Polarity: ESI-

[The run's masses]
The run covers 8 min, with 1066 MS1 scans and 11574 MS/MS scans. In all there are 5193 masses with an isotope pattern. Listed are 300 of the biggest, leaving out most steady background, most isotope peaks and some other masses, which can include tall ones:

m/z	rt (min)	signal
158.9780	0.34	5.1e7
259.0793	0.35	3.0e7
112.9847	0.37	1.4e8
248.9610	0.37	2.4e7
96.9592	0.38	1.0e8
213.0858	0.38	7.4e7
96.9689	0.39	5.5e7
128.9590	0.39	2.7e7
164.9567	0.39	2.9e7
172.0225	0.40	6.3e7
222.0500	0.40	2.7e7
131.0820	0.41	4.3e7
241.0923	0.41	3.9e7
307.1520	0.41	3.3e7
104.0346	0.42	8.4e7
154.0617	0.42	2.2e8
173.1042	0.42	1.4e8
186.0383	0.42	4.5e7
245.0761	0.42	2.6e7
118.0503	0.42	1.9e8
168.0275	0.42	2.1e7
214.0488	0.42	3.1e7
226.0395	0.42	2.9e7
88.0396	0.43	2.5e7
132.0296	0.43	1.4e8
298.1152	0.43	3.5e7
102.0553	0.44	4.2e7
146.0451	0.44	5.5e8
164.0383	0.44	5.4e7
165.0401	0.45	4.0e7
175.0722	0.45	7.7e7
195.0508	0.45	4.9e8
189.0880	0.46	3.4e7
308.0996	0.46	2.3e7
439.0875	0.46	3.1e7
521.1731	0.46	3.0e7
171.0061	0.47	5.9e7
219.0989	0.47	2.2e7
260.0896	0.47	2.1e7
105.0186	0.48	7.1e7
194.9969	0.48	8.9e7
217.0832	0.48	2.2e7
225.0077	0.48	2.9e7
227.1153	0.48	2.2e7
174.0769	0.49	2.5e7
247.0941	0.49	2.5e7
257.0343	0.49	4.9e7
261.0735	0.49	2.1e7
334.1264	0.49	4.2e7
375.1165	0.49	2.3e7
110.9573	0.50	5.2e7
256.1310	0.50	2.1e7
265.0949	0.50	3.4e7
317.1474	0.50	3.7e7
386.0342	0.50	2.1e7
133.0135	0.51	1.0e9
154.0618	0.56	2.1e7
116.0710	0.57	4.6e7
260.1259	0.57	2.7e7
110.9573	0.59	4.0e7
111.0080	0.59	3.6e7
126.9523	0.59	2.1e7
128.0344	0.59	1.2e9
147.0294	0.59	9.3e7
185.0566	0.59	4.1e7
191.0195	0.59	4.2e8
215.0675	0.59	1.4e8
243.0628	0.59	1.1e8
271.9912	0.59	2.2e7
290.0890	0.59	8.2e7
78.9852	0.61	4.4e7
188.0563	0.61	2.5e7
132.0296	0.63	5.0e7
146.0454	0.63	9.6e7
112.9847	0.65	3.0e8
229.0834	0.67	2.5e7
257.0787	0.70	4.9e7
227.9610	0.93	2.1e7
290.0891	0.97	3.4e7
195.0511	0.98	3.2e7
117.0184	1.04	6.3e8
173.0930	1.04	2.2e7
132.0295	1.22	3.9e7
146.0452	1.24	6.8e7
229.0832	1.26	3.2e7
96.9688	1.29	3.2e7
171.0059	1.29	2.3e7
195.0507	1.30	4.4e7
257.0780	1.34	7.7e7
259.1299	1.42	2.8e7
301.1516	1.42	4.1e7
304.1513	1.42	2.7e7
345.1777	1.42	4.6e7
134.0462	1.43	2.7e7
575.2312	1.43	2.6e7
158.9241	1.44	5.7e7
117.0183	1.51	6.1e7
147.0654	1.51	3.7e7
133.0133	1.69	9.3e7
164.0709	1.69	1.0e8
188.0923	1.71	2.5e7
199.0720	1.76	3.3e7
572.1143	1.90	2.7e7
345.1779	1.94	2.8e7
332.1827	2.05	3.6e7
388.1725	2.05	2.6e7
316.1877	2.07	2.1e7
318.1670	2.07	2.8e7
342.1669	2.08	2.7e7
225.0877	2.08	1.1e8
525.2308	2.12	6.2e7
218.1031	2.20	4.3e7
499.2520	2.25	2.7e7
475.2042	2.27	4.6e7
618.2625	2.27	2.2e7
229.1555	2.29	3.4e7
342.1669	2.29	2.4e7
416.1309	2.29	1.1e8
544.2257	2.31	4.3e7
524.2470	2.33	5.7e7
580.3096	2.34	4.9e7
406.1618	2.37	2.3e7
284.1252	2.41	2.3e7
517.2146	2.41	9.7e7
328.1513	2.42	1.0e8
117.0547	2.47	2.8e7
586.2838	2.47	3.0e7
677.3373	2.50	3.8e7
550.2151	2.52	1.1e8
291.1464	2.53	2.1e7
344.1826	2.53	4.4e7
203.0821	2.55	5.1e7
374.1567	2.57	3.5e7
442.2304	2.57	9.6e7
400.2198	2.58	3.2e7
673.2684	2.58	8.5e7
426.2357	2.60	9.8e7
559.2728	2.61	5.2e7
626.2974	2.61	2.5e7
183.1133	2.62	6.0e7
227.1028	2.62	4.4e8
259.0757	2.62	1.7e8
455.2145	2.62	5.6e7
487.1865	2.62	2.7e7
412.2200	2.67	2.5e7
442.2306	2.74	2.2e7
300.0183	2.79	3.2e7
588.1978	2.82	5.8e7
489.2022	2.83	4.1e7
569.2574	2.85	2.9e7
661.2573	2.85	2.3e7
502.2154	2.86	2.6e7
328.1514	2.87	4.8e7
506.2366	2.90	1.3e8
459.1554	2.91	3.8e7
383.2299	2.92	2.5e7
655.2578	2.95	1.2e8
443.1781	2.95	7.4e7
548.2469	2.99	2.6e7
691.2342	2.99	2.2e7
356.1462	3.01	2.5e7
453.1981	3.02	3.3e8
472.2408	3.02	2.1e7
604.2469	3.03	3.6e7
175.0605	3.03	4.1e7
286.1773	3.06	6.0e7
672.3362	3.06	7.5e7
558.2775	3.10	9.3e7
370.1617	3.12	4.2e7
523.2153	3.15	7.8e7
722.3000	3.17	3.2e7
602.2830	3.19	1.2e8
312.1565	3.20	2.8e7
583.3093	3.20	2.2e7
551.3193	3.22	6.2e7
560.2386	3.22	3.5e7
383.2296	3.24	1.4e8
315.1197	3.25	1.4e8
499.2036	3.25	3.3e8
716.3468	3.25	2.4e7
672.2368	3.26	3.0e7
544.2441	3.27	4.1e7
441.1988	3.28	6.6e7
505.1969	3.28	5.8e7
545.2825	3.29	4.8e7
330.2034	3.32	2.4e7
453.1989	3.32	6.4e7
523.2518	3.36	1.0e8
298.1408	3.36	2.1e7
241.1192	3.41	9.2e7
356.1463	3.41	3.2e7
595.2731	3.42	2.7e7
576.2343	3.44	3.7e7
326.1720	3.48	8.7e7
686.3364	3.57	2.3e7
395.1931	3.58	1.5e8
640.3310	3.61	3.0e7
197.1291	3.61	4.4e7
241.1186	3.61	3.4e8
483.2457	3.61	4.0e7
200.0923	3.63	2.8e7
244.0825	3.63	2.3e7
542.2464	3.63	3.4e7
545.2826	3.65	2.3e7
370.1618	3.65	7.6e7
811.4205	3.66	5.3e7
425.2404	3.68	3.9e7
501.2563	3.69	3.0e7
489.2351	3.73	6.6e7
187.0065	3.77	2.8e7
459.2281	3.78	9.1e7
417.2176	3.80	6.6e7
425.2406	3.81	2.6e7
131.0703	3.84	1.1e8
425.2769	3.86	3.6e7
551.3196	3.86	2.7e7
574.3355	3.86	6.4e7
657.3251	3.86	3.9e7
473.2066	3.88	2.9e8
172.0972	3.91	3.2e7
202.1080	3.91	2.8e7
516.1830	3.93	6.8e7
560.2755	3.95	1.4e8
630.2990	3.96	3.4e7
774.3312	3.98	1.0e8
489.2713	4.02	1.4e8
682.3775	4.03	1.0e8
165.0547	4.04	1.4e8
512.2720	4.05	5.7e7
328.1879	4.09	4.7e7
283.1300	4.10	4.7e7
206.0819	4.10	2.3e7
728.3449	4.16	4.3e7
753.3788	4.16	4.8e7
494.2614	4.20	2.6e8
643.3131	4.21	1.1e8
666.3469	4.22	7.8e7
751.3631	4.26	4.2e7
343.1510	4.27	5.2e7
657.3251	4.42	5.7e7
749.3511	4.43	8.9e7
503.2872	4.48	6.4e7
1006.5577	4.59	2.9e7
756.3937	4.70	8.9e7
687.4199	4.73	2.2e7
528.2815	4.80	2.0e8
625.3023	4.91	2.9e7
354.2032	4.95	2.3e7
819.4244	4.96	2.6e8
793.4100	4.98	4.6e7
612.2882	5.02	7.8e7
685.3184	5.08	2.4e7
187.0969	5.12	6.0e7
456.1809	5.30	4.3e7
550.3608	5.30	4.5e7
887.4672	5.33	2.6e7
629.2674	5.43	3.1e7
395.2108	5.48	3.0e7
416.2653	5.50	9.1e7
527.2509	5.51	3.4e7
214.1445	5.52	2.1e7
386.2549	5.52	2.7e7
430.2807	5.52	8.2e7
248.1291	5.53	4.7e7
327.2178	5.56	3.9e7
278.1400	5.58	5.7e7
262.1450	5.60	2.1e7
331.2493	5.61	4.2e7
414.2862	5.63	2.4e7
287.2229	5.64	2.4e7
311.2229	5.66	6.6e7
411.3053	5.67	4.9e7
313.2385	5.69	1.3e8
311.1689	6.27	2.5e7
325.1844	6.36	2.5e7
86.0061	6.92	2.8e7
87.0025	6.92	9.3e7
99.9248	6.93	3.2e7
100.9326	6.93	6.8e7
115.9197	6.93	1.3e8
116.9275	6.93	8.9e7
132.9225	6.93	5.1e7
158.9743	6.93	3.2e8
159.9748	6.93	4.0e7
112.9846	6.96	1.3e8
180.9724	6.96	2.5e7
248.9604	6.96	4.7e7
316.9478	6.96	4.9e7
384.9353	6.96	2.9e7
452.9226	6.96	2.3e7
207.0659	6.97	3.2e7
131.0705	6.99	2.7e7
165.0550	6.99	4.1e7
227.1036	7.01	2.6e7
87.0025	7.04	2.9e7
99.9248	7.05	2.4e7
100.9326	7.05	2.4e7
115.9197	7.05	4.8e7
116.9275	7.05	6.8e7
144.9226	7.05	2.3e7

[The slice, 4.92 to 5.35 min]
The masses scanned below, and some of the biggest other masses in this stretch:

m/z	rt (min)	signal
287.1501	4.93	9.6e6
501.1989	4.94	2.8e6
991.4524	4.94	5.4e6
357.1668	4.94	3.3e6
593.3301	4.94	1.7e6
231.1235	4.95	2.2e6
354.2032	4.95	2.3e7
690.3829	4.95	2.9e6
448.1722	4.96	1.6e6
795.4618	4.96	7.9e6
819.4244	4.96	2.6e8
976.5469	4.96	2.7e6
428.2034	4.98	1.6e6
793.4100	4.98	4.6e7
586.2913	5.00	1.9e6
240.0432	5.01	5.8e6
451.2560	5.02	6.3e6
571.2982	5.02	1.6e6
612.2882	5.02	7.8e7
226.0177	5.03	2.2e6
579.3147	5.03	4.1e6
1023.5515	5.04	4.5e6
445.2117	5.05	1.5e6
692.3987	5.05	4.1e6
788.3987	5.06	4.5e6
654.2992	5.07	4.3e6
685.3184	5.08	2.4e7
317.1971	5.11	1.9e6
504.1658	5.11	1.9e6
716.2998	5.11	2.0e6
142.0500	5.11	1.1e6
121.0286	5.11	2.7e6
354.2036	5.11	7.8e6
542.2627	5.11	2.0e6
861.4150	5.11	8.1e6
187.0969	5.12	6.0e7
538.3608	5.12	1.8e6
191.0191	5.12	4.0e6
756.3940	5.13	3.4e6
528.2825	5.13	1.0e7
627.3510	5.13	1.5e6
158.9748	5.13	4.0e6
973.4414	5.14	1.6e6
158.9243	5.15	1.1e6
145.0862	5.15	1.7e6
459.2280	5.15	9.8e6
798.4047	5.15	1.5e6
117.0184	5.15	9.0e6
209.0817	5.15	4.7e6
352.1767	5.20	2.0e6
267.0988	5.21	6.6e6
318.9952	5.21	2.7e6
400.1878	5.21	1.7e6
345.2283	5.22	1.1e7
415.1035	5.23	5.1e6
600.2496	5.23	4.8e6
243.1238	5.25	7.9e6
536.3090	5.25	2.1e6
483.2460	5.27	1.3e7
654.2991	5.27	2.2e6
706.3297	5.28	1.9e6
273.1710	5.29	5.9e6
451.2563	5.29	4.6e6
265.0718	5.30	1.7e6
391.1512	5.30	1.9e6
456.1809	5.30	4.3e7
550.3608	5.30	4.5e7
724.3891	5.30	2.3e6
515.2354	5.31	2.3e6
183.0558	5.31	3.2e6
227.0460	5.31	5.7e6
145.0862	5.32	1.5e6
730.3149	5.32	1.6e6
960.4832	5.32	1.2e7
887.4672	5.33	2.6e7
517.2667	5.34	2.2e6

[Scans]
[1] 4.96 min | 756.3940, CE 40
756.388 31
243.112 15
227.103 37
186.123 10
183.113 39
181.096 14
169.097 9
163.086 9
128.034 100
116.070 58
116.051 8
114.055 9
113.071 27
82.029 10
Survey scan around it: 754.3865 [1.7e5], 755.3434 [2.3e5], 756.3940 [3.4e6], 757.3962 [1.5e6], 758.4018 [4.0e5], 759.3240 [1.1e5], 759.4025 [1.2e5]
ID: Ion C37H54N7O10-, likely [M-H]- of C37H55N7O10; structure open.
Peaks:
  82.029 C4H4NO-
  113.071 C5H9N2O-
  114.055 C5H8NO2-
  116.070 C5H10NO2-
  128.034 C5H6NO3-
  163.086 C9H11N2O-
  169.097 C8H13N2O2-
  181.096 C9H13N2O2-
  183.113 C9H15N2O2-
  186.123 C8H16N3O2-
  243.112 C14H15N2O2-
  756.388 C37H54N7O10- (precursor)

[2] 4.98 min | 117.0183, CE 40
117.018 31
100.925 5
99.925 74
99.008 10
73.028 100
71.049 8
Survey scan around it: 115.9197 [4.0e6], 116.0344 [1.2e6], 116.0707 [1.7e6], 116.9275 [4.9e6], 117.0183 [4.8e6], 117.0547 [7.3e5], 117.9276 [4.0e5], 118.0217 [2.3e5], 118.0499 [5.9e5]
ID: [M-H]- of C4H6O4; best candidate, uncertain: Succinic acid, O=C(O)CCC(=O)O. The spectrum may be mixed.
Chance of each structure for C4H6O4 [M-H]-:
  Succinic acid, O=C(O)CCC(=O)O: 0.65
  none of these: 0.35
Peaks:
  73.028 C3H5O2- (loss of CO2)
  99.008 C4H3O3- (loss of H2O)
  117.018 C4H5O4- (precursor)

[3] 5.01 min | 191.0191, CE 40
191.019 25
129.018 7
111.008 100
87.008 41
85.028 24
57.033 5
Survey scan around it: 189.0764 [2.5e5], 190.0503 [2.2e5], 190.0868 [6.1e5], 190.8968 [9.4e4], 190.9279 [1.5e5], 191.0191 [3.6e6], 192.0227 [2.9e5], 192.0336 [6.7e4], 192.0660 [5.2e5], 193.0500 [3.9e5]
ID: Neutral formula C6H8O7 ([M-H]-); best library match Citric acid, SMILES O=C(O)CC(O)(CC(=O)O)C(=O)O.
Peaks:
  57.033 C3H5O- (loss of C3H2O6)
  85.028 C4H5O2- (loss of C2H2O5)
  87.008 C3H3O3- (loss of C3H4O4)
  111.008 C5H3O3- (loss of CH4O4)
  129.018 C5H5O4- (loss of CH2O3)
  191.019 C6H7O7- (precursor)

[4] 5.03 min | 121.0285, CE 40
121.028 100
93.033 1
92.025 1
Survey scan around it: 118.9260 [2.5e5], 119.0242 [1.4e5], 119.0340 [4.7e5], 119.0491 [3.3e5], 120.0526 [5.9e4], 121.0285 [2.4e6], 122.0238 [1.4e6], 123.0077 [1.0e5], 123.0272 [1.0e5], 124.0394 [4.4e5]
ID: Ion C7H5O2-, likely [M-H]- of C7H6O2; structure open.
Peaks:
  93.033 C6H5O- (loss of CO)
  121.028 C7H5O2- (precursor)

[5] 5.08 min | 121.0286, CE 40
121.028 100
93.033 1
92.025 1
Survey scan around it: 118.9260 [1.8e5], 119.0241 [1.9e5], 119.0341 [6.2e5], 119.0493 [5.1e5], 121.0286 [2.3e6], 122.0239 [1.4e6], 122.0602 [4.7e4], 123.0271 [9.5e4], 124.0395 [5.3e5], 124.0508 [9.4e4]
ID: Ion C7H5O2-, likely [M-H]- of C7H6O2; structure open. Likely class: Organooxygen compounds.
Peaks:
  93.033 C6H5O- (loss of CO)
  121.028 C7H5O2- (precursor)

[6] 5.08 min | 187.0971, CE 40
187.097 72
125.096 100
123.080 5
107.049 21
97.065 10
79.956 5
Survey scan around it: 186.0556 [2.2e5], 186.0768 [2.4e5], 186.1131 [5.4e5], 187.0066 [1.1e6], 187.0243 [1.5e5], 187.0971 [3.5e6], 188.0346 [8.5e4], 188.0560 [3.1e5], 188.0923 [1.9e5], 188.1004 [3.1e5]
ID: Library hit: Azelaic acid; C9H16O4; [M-H]-; O=C(O)CCCCCCCC(=O)O. Shorthand FA 9:1;O2.
Peaks:
  97.065 C6H9O- (loss of C3H6O3)
  123.080 C8H11O- (loss of CH2O2 + H2O)
  125.096 C8H13O- (loss of CH2O3)
  187.097 C9H15O4- (precursor)

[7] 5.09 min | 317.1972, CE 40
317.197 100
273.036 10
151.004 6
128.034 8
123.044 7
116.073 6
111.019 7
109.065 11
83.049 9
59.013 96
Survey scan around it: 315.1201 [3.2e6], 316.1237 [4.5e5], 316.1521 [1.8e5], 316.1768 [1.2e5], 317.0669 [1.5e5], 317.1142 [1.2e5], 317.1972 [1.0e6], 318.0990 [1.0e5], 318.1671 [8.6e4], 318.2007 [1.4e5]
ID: Ion formula probably C16H29O6-.
Peaks:
  59.013 C2H3O2-
  83.049 C5H7O-
  109.065 C7H9O-
  123.044 C7H7O2-
  317.197 C16H29O6- (precursor)

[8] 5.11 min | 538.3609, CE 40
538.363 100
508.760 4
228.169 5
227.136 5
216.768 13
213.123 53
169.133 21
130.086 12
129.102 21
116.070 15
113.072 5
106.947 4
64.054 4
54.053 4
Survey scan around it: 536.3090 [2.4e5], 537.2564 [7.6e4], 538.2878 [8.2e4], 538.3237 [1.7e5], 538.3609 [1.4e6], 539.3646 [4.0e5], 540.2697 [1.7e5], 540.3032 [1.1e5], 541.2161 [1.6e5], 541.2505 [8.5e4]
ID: Low-mass fragments fit 116.070 C5H10NO2-, 113.072 C5H9N2O-. Candidate ion formulas, none certain: C27H48N5O6- 0.21.

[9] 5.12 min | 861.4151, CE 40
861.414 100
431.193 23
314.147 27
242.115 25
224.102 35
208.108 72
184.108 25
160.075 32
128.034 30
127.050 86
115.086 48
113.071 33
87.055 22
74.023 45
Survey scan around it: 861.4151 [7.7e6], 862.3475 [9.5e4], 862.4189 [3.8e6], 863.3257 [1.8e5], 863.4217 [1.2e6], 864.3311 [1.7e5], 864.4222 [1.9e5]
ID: Low-mass fragments fit 128.034 C5H6NO3-, 115.086 C5H11N2O-, 87.055 C3H7N2O-, 74.023 C2H4NO2-.

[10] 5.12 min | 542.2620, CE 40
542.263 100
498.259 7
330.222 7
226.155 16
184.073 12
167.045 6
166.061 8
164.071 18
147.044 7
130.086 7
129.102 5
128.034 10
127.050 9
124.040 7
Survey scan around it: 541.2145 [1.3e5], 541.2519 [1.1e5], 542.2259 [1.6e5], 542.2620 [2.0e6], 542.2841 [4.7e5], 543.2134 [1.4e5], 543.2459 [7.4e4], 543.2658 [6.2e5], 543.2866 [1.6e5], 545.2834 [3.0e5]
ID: Ion formula probably C24H40N5O7S-. This ion alone may not settle the call.
Peaks:
  124.040 C6H6NO2-
  127.050 C5H7N2O2-
  128.034 C5H6NO3-
  129.102 C6H13N2O-
  130.086 C6H12NO2-
  147.044 C9H7O2-
  164.071 C9H10NO2-
  166.061 C7H8N3O2-
  167.045 C7H7N2O3-
  226.155 C11H20N3O2-
  542.263 C24H40N5O7S- (precursor)

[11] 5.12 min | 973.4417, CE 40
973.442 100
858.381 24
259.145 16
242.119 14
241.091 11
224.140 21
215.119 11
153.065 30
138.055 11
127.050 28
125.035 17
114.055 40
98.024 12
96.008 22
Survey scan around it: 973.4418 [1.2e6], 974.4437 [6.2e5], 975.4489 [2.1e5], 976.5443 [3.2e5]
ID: Low-mass fragments fit 114.055 C5H8NO2-, 98.024 C4H4NO2-, 96.008 C4H2NO2-.

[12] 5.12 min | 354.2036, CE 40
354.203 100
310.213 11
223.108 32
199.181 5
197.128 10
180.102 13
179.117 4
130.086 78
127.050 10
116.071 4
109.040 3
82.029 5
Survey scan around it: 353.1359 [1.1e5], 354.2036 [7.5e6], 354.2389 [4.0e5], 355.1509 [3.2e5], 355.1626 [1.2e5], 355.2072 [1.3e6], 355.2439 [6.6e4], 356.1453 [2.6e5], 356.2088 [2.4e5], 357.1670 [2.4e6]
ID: Composition C17H28N3O5-; not identified further.
Peaks:
  82.029 C4H4NO-
  109.040 C5H5N2O-
  116.071 C5H10NO2-
  127.050 C5H7N2O2-
  130.086 C6H12NO2-
  179.117 C10H15N2O- (loss of C7H13NO4)
  180.102 C10H14NO2- (loss of C7H14N2O3)
  197.128 C10H17N2O2- (loss of C7H11NO3)
  199.181 C11H23N2O- (loss of C6H5NO4)
  223.108 C11H15N2O3- (loss of C6H13NO2)
  310.213 C16H28N3O3- (loss of CO2)
  354.203 C17H28N3O5- (precursor)

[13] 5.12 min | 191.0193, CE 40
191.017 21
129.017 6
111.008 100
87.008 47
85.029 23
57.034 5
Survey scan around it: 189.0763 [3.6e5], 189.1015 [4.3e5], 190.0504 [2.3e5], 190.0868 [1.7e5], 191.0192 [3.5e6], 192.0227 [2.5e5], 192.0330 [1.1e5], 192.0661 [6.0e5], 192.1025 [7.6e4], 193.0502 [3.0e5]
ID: Level 2: Citric acid | C6H8O7 | [M-H]- | O=C(O)CC(O)(CC(=O)O)C(=O)O.
Peaks:
  57.034 C3H5O- (loss of C3H2O6)
  85.029 C4H5O2- (loss of C2H2O5)
  87.008 C3H3O3- (loss of C3H4O4)
  111.008 C5H3O3- (loss of CH4O4)
  191.017 C6H7O7- (precursor)

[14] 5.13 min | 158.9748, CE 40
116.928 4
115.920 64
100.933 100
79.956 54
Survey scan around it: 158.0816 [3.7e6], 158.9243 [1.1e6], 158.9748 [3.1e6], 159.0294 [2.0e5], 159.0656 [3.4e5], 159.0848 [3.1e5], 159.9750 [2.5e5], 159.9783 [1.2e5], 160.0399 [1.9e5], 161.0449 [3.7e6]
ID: Likely inorganic or metal-containing ion.

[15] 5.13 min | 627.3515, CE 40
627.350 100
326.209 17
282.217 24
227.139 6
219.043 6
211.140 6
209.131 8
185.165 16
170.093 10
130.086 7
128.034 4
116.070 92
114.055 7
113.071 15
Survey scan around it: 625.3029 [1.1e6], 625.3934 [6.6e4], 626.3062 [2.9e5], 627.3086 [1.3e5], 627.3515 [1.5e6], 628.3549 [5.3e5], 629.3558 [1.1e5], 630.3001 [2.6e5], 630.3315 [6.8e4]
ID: Low-mass fragments fit 116.070 C5H10NO2-, 114.055 C5H8NO2-, 113.071 C5H9N2O-.

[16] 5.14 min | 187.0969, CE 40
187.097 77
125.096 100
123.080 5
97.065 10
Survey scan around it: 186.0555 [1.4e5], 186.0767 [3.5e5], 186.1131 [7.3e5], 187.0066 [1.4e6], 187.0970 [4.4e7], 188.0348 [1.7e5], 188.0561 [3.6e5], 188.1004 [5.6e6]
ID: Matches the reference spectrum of Azelaic acid. Formula C9H16O4, ion [M-H]-, structure O=C(O)CCCCCCCC(=O)O. In shorthand, FA 9:1;O2.
Peaks:
  97.065 C6H9O- (loss of C3H6O3)
  123.080 C8H11O- (loss of CH2O2 + H2O)
  125.096 C8H13O- (loss of CH2O3)
  187.097 C9H15O4- (precursor)

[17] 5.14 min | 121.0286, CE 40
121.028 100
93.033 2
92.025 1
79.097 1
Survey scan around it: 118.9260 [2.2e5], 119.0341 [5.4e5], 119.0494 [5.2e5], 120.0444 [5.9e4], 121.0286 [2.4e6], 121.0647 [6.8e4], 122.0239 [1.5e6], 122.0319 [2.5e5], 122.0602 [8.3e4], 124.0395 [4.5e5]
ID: Ion C7H5O2-, likely [M-H]- of C7H6O2; structure open.
Chance of each structure for C7H6O2 [M-H]-:
  4-hydroxybenzaldehyde, O=Cc1ccc(O)cc1: 0.36
  2-Hydroxybenzaldehyde, O=Cc1ccccc1O: 0.09
  3-Hydroxybenzaldehyde, O=Cc1cccc(O)c1: 0.09
  none of these: 0.46
Peaks:
  93.033 C6H5O- (loss of CO)
  121.028 C7H5O2- (precursor)

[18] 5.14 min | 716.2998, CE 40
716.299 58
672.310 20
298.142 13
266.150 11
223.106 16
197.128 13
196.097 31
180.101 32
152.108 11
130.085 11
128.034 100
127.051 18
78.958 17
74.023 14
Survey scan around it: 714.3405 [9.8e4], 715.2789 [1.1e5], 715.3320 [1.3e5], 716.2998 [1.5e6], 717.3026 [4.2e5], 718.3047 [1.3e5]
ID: Low-mass fragments fit 152.108 C9H14NO-, 128.034 C5H6NO3-, 74.023 C2H4NO2-.

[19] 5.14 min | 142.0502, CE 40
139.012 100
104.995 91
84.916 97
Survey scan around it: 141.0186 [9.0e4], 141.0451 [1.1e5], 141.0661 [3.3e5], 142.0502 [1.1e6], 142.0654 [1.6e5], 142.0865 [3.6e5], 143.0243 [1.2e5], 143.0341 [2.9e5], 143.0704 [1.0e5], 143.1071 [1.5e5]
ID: Ion formula probably C6H8NO3-.

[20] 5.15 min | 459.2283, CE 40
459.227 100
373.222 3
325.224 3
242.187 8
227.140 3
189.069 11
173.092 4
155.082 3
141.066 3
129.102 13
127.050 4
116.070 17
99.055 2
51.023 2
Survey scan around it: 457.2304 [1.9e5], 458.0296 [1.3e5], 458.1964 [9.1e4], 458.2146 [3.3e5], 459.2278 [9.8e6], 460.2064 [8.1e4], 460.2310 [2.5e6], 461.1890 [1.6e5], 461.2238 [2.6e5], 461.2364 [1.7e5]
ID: Low-mass fragments fit 116.070 C5H10NO2-. Candidate ion formulas, none certain: C28H31N2O4- 0.46; C20H35N4O6S- 0.13.

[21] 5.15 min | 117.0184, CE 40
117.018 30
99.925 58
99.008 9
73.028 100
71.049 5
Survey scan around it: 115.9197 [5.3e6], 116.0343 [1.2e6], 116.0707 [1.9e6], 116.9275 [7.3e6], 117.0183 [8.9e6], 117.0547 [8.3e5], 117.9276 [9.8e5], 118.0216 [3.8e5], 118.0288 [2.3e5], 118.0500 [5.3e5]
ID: [M-H]- of C4H6O4; best candidate, uncertain: Succinic acid, O=C(O)CCC(=O)O. The spectrum may be mixed.
Chance of each structure for C4H6O4 [M-H]-:
  Succinic acid, O=C(O)CCC(=O)O: 0.65
  none of these: 0.35
Peaks:
  73.028 C3H5O2- (loss of CO2)
  99.008 C4H3O3- (loss of H2O)
  117.018 C4H5O4- (precursor)

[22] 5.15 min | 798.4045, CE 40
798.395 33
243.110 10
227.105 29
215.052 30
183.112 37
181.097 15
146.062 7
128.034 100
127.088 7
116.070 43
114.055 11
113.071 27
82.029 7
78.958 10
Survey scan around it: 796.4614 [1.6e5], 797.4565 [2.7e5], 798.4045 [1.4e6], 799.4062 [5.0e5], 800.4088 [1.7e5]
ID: Low-mass fragments fit 128.034 C5H6NO3-, 127.088 C6H11N2O-, 116.070 C5H10NO2-, 114.055 C5H8NO2-, 113.071 C5H9N2O-, 82.029 C4H4NO-.

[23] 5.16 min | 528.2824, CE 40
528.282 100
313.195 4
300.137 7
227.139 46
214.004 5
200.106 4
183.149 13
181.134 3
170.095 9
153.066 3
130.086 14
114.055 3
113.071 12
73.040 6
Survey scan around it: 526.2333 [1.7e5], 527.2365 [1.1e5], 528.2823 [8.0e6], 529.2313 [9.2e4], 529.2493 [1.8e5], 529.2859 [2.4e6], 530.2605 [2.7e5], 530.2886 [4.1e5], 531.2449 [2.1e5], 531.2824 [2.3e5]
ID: Ion C27H38N5O6-, likely [M-H]- of C27H39N5O6; structure open.
Chance of each structure for C27H39N5O6 [M-H]-:
  CC(C)CC(NC(=O)C1CCCN1C(=O)C(Cc1ccccc1)NC(=O)C1CCCN1C(=O)CN)C(=O)O: 0.16
  CCC(C)C(NC(=O)C1CCCN1C(=O)C(Cc1ccccc1)NC(=O)C1CCCN1C(=O)CN)C(=O)O: 0.08
  none of these: 0.76
Peaks:
  73.040 C2H5N2O-
  113.071 C5H9N2O-
  114.055 C5H8NO2-
  130.086 C6H12NO2-
  153.066 C7H9N2O2-
  170.095 C12H12N-
  181.134 C10H17N2O-
  183.149 C10H19N2O-
  200.106 C13H14NO-
  227.139 C11H19N2O3-
  313.195 C24H25-
  528.282 C27H38N5O6- (precursor)

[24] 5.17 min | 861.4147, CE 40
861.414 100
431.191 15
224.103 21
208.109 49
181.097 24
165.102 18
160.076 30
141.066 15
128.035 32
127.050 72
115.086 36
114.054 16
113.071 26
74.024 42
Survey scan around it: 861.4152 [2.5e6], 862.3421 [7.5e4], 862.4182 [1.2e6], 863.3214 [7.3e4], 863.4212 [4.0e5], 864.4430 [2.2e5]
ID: Low-mass fragments fit 128.035 C5H6NO3-, 115.086 C5H11N2O-, 113.071 C5H9N2O-, 74.024 C2H4NO2-.

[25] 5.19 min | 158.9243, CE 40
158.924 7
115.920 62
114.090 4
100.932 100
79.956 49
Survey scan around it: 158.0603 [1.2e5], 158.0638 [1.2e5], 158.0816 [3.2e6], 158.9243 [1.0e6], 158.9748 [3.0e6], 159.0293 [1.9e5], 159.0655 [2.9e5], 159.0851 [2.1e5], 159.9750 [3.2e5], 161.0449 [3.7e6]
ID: Likely inorganic or metal-containing ion. The spectrum may be mixed.

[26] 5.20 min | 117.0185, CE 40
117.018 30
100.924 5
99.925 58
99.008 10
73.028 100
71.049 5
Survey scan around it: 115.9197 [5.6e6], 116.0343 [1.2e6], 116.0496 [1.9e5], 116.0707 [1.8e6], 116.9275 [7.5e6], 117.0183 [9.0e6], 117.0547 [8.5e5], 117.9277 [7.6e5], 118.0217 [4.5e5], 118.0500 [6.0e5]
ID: [M-H]- of C4H6O4; best candidate, uncertain: Succinic acid, O=C(O)CCC(=O)O. The spectrum may be mixed.
Chance of each structure for C4H6O4 [M-H]-:
  Succinic acid, O=C(O)CCC(=O)O: 0.65
  none of these: 0.35
Peaks:
  73.028 C3H5O2- (loss of CO2)
  99.008 C4H3O3- (loss of H2O)
  117.018 C4H5O4- (precursor)

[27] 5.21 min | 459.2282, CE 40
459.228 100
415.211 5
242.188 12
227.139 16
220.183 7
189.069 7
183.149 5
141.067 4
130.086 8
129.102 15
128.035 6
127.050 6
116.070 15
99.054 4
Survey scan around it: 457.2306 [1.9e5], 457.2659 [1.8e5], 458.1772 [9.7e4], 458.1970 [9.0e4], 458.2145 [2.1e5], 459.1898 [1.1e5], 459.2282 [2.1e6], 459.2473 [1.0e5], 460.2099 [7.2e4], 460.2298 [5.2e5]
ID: Candidate ion formulas, none certain: C28H31N2O4- 0.54. The first would be C28H32N2O4 as [M-H]-. Under C28H31N2O4-: fragment formulas: 242.188 C17H24N-, 227.139 C11H19N2O3-, 189.069 C15H9-, 183.149 C10H19N2O-, 141.067 C6H9N2O2-, 130.086 C6H12NO2-, 129.102 C6H13N2O-, 128.035 C5H6NO3-, 127.050 C5H7N2O2-, 116.070 C5H10NO2-, 99.054 C4H7N2O-.

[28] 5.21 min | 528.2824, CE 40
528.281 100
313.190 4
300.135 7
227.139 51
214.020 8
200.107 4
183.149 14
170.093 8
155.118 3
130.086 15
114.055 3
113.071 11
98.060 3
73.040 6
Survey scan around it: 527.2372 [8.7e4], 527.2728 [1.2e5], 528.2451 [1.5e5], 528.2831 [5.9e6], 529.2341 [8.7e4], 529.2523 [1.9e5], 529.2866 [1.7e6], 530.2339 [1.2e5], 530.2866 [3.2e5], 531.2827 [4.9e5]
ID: Ion C27H38N5O6-, likely [M-H]- of C27H39N5O6; structure open.
Chance of each structure for C27H39N5O6 [M-H]-:
  CC(C)CC(NC(=O)C1CCCN1C(=O)C(Cc1ccccc1)NC(=O)C1CCCN1C(=O)CN)C(=O)O: 0.16
  CCC(C)C(NC(=O)C1CCCN1C(=O)C(Cc1ccccc1)NC(=O)C1CCCN1C(=O)CN)C(=O)O: 0.08
  none of these: 0.76
Peaks:
  73.040 C2H5N2O-
  98.060 C5H8NO-
  113.071 C5H9N2O-
  114.055 C5H8NO2-
  130.086 C6H12NO2-
  155.118 C8H15N2O-
  183.149 C10H19N2O-
  200.107 C13H14NO-
  214.020 C5H4N5O5-
  227.139 C11H19N2O3-
  313.190 C19H25N2O2-
  528.281 C27H38N5O6- (precursor)

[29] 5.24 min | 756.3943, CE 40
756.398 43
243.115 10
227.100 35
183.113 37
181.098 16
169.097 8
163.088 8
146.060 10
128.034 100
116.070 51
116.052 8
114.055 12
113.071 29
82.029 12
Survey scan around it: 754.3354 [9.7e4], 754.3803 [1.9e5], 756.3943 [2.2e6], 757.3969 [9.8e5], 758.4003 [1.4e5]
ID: Ion C37H54N7O10-, likely [M-H]- of C37H55N7O10; structure open.
Peaks:
  82.029 C4H4NO-
  113.071 C5H9N2O-
  114.055 C5H8NO2-
  116.070 C5H10NO2-
  128.034 C5H6NO3-
  146.060 C9H8NO-
  163.088 C9H11N2O-
  169.097 C8H13N2O2-
  181.098 C9H13N2O2-
  183.113 C9H15N2O2-
  243.115 C19H15-

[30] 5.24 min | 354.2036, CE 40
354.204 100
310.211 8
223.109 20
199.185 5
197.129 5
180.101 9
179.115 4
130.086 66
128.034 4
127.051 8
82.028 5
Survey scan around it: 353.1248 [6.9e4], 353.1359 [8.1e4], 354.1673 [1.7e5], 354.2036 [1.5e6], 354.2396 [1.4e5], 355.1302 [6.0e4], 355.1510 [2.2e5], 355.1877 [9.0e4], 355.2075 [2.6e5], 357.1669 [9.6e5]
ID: Precursor loses CO2 to 310.211. Candidate ion formulas, none certain: C17H28N3O5- 0.59; C15H33NO6P- 0.34. The first would be C17H29N3O5 as [M-H]-. Under C17H28N3O5-: fragment formulas: 310.211 C16H28N3O3-, 197.129 C10H17N2O2-, 180.101 C10H14NO2-, 130.086 C6H12NO2-, 128.034 C5H6NO3-, 127.051 C5H7N2O2-, 82.028 C4H4NO-.

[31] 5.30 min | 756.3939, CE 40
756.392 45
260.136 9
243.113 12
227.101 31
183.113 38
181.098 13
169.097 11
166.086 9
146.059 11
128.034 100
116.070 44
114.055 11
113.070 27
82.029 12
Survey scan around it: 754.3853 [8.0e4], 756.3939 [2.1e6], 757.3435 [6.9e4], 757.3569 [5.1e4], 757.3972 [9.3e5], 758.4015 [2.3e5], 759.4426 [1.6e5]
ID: Ion C37H54N7O10-, likely [M-H]- of C37H55N7O10; structure open.
Peaks:
  82.029 C4H4NO-
  113.070 C5H9N2O-
  114.055 C5H8NO2-
  116.070 C5H10NO2-
  128.034 C5H6NO3-
  146.059 C9H8NO-
  166.086 C9H12NO2-
  169.097 C8H13N2O2-
  181.098 C9H13N2O2-
  183.113 C9H15N2O2-
  243.113 C14H15N2O2-
  756.392 C37H54N7O10- (precursor)

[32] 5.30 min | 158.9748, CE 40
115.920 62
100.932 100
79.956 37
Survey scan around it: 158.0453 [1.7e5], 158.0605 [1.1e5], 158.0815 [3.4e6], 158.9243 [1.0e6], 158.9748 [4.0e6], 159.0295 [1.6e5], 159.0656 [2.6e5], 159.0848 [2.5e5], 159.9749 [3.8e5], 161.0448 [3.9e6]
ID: Likely inorganic or metal-containing ion. This scan alone may not settle the call.

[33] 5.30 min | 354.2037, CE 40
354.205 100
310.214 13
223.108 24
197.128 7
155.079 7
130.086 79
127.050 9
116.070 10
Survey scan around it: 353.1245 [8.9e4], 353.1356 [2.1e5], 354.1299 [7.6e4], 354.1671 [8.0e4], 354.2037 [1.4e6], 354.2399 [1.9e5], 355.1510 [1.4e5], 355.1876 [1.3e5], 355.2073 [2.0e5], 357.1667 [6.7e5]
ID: Candidate ion formulas, none certain: C17H28N3O5- 0.52. The first would be C17H29N3O5 as [M-H]-. Under C17H28N3O5-: peaks explained: 223.108 C11H15N2O3-, 197.128 C10H17N2O2-, 130.086 C6H12NO2-, 127.050 C5H7N2O2-, 116.070 C5H10NO2-.

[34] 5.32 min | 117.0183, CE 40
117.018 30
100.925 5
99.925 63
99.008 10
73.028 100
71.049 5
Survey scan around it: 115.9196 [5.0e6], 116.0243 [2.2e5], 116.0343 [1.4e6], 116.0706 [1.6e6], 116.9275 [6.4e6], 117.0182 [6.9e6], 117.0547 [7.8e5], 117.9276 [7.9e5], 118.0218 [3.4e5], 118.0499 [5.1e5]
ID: [M-H]- of C4H6O4; best candidate, uncertain: Succinic acid, O=C(O)CCC(=O)O. The spectrum may be mixed.
Chance of each structure for C4H6O4 [M-H]-:
  Succinic acid, O=C(O)CCC(=O)O: 0.65
  none of these: 0.35
Peaks:
  73.028 C3H5O2- (loss of CO2)
  99.008 C4H3O3- (loss of H2O)
  117.018 C4H5O4- (precursor)

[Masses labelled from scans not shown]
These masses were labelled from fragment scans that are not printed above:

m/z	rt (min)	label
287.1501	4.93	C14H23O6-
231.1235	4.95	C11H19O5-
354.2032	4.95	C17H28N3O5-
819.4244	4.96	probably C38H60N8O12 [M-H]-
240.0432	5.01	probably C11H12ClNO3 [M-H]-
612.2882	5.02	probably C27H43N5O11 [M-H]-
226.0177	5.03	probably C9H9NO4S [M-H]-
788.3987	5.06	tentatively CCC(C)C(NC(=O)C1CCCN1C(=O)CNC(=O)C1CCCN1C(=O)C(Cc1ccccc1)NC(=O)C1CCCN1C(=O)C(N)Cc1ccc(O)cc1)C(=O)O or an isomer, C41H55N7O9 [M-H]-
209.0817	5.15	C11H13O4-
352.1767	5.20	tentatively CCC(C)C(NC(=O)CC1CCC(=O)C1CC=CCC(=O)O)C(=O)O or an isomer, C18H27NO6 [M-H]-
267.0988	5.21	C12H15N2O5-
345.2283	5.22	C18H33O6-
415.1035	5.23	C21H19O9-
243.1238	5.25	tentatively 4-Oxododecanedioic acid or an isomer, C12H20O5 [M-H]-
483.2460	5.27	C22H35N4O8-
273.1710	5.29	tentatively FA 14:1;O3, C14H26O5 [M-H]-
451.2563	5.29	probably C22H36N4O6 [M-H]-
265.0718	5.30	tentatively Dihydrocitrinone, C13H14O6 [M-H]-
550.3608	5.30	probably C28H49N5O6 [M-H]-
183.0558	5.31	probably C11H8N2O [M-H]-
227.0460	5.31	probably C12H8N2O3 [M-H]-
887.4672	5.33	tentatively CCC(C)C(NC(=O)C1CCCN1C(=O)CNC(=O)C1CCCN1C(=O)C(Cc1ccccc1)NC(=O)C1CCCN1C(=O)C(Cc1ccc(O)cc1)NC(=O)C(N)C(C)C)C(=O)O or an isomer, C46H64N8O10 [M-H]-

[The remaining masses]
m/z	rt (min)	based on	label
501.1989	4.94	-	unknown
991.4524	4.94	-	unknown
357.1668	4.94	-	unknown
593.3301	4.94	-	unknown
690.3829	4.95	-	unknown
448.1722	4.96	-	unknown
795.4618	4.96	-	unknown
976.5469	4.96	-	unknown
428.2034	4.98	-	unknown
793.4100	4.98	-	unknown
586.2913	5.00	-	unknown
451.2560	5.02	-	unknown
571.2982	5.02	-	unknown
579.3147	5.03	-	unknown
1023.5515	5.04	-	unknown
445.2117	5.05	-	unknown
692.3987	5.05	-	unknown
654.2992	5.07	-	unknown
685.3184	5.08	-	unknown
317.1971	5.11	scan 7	tentatively C16H29O6-
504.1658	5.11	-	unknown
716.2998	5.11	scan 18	unknown
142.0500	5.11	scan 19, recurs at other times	tentatively C6H8NO3- (perhaps background, or a peak's tail)
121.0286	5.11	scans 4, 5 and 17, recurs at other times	probably C7H6O2 [M-H]- (perhaps background, or a peak's tail)
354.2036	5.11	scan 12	C17H28N3O5-
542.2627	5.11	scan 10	tentatively C24H40N5O7S-
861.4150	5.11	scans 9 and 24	unknown
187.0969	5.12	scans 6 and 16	putatively Azelaic acid, C9H16O4 [M-H]-
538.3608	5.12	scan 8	unknown
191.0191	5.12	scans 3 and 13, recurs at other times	putatively Citric acid, C6H8O7 [M-H]- (perhaps background, or a peak's tail)
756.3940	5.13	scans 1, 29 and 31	probably C37H55N7O10 [M-H]-
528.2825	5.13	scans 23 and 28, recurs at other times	probably C27H39N5O6 [M-H]- (perhaps background, or a peak's tail)
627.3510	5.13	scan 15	unknown
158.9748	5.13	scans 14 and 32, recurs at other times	probably an inorganic or metal-containing ion (perhaps background, or a peak's tail)
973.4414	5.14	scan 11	unknown
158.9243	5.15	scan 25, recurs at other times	probably an inorganic or metal-containing ion (perhaps background, or a peak's tail)
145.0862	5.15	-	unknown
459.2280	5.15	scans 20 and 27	unknown
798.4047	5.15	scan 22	unknown
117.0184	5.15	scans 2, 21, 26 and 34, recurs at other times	tentatively Succinic acid, C4H6O4 [M-H]- (the spectrum may be mixed) (perhaps background, or a peak's tail)
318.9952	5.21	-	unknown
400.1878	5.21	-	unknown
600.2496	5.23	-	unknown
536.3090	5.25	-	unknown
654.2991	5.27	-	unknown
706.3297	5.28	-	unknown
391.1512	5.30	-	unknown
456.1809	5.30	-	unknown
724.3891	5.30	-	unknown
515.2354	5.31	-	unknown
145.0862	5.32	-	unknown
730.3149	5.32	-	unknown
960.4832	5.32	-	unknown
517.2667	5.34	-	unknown